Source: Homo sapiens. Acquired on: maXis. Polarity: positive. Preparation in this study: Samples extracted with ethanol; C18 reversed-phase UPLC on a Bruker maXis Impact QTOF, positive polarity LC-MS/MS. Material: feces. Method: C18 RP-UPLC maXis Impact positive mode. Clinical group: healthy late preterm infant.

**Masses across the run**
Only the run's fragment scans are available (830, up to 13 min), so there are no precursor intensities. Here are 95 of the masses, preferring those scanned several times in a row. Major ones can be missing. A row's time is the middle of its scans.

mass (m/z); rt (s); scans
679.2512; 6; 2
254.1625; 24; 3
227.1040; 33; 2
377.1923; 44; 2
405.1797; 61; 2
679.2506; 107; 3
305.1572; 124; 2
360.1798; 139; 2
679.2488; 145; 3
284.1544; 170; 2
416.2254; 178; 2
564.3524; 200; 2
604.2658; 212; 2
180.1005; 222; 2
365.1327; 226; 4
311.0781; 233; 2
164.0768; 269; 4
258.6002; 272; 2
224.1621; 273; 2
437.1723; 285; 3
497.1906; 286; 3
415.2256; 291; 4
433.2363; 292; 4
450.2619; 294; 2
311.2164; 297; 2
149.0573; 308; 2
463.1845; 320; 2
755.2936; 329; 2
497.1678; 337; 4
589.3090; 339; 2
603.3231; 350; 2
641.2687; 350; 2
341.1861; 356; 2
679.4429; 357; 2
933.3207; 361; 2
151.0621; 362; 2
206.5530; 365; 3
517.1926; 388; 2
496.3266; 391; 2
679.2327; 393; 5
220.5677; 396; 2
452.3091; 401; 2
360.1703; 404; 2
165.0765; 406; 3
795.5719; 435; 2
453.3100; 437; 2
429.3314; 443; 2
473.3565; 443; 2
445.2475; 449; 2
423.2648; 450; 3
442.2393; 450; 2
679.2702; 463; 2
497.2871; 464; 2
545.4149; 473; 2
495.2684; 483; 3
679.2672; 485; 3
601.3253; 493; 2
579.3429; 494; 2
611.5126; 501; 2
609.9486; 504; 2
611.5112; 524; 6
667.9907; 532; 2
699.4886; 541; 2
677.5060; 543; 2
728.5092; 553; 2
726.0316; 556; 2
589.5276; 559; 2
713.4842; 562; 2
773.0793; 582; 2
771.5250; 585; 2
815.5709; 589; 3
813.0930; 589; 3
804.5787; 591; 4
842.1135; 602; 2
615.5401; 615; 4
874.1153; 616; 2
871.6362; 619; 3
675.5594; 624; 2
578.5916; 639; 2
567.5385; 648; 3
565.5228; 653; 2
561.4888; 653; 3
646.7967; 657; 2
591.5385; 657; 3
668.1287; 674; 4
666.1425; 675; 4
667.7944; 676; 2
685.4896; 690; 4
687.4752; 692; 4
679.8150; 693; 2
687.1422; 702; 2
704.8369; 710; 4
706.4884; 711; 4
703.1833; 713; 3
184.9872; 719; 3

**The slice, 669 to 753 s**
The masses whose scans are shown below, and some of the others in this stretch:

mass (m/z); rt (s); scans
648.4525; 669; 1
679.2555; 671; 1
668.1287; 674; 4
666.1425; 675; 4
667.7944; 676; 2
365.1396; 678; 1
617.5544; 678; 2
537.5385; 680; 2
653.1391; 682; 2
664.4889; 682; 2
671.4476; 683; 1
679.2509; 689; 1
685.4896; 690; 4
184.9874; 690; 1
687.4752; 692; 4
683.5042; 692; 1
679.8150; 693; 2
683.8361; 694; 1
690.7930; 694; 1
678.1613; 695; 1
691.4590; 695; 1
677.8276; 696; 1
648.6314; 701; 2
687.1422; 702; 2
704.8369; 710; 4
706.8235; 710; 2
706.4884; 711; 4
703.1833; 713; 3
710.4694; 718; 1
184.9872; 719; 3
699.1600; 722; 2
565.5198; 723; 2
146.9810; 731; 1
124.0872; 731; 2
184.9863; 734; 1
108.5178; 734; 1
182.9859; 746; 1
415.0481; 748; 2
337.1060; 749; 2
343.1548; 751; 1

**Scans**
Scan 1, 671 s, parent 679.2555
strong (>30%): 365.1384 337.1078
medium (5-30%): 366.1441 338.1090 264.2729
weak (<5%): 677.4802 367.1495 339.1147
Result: Formula candidates: C33H43O15+ 0.13. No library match.

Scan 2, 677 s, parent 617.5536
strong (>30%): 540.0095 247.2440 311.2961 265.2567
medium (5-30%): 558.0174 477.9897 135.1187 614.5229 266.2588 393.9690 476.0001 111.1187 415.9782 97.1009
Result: Fragments with one fitting formula: 135.1187 C10H15+, 97.1009 C7H13+. No confident formula. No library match.

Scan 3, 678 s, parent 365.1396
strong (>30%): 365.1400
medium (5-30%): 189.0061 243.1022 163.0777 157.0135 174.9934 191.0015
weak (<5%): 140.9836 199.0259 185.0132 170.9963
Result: Ion formula probably C20H22NaO5+. A better scan would help confirm this.

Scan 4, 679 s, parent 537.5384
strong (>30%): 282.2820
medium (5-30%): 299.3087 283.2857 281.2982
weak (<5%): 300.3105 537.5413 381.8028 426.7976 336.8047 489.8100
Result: [M+H]+ of C34H68N2O2; a weak lead is N-[2-(hexadecanoylamino)ethyl]hexadecanamide, CCCCCCCCCCCCCCCC(=O)NCCNC(=O)CCCCCCCCCCCCCCC or something close to it. Likely class: Fatty Acyls.
Peak formulas, by exact mass:
281.2982 C18H37N2+
282.2820 C18H36NO+
299.3087 C18H39N2O+
537.5413 precursor

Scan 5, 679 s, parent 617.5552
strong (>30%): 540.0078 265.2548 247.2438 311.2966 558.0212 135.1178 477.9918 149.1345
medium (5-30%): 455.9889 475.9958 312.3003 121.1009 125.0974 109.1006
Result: Fragments with one fitting formula: 135.1178 C10H15+. No confident formula. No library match.

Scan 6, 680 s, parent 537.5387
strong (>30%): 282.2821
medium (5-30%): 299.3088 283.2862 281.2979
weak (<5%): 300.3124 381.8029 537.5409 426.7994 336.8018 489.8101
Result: [M+H]+ of C34H68N2O2; a weak lead is N-[2-(hexadecanoylamino)ethyl]hexadecanamide, CCCCCCCCCCCCCCCC(=O)NCCNC(=O)CCCCCCCCCCCCCCC or something close to it. Likely class: Fatty Acyls.
Peak formulas, by exact mass:
281.2979 C18H37N2+
282.2821 C18H36NO+
299.3088 C18H39N2O+
537.5409 precursor

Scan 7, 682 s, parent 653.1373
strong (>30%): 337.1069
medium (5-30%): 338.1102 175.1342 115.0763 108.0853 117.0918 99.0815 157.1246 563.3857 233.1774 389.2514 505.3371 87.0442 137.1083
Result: Fragments with one fitting formula: 137.1083 C8H13N2+, 87.0442 C4H7O2+. No confident formula. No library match.

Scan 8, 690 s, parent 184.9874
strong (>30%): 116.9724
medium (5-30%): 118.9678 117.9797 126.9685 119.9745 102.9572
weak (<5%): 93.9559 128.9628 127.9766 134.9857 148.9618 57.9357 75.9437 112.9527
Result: Reads as inorganic or metal-containing ion.

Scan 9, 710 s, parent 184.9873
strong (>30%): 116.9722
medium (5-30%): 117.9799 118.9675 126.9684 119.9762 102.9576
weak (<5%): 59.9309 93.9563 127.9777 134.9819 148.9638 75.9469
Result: Reads as inorganic or metal-containing ion.

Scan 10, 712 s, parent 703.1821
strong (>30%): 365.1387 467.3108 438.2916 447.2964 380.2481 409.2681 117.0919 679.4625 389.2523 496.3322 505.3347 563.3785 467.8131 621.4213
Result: No confident formula. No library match.

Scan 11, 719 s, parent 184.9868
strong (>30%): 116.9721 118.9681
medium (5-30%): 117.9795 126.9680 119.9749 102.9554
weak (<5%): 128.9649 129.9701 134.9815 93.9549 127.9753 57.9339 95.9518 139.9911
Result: Reads as inorganic or metal-containing ion.

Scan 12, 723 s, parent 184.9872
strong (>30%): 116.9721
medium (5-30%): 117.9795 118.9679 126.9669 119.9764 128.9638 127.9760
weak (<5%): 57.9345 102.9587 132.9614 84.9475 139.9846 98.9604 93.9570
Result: Reads as inorganic or metal-containing ion.

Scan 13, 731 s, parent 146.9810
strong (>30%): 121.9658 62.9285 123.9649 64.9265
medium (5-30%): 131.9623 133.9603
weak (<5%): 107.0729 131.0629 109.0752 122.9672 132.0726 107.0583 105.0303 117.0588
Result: Reads as inorganic or metal-containing ion.

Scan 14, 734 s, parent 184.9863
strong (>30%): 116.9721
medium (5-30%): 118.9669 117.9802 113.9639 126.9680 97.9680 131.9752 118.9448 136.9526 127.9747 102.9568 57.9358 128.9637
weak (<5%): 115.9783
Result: Reads as inorganic or metal-containing ion.

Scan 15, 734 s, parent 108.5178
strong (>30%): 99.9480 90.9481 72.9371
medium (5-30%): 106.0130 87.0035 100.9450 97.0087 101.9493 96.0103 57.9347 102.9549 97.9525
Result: Reads as inorganic or metal-containing ion. A better scan would help confirm this.

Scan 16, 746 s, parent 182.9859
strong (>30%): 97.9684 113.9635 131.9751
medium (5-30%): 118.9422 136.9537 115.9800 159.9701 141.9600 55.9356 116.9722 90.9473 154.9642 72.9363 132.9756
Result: Reads as inorganic or metal-containing ion.

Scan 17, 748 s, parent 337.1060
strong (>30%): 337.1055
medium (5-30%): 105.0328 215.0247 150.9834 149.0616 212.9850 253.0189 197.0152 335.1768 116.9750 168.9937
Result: Ion formula probably C18H18NaO5+. A better scan would help confirm this.

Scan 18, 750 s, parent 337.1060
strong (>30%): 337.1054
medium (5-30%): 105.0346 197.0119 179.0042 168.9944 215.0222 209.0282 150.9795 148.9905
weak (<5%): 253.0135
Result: Ion formula probably C18H18NaO5+. A better scan would help confirm this.

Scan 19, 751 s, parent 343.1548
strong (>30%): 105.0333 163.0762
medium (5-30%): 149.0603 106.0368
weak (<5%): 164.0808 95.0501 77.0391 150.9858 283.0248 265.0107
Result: Tentatively Di(propylene glycol) dibenzoate, CC(COCC(C)OC(=O)c1ccccc1)OC(=O)c1ccccc1 (C20H22O5, [M+H]+). Likely class: Benzene and substituted derivatives.
Peak formulas, by exact mass:
105.0333 C7H5O+
149.0603 C9H9O2+
163.0762 C10H11O2+
Structure candidates for C20H22O5 [M+H]+, most likely first:
Di(propylene glycol) dibenzoate, CC(COCC(C)OC(=O)c1ccccc1)OC(=O)c1ccccc1, p=59%
2-(2-benzoyloxypropoxy)propyl benzoate, CC(COC(=O)c1ccccc1)OCC(C)OC(=O)c1ccccc1, p=11%
3-(3-benzoyloxypropoxy)propyl benzoate, O=C(OCCCOCCCOC(=O)c1ccccc1)c1ccccc1, p=10%
2-(1-benzoyloxypropan-2-yloxy)propyl benzoate, CC(COC(=O)c1ccccc1)OC(C)COC(=O)c1ccccc1, p=9%
none of these, p=11%

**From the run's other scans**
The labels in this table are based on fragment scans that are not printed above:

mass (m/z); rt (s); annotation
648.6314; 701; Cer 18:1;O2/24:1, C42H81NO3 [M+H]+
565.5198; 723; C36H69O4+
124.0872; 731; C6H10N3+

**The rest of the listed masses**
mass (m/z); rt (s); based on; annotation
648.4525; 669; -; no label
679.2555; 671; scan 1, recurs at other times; no label (perhaps background, or a peak's tail)
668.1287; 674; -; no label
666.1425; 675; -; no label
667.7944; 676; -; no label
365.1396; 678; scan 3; tentatively C20H22NaO5+
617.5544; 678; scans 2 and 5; no label
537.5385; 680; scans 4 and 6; tentatively N-[2-(hexadecanoylamino)ethyl]hexadecanamide or an isomer, C34H68N2O2 [M+H]+, usually a lab contaminant
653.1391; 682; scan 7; no label
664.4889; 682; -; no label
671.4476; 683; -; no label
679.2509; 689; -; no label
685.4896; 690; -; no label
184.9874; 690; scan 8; probably an inorganic or metal-containing ion
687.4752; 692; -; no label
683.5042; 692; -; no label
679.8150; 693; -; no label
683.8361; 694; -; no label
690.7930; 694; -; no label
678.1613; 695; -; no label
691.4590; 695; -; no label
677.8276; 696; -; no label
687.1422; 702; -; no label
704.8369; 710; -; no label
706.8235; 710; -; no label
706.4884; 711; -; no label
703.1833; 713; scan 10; no label
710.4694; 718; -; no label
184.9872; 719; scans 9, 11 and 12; probably an inorganic or metal-containing ion
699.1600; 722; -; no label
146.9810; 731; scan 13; probably an inorganic or metal-containing ion
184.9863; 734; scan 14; probably an inorganic or metal-containing ion
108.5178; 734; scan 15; probably an inorganic or metal-containing ion
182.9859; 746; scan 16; probably an inorganic or metal-containing ion
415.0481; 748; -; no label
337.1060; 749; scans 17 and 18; tentatively C18H18NaO5+
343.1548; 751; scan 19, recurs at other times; tentatively Di(propylene glycol) dibenzoate, C20H22O5 [M+H]+, usually a lab contaminant (perhaps background, or a peak's tail)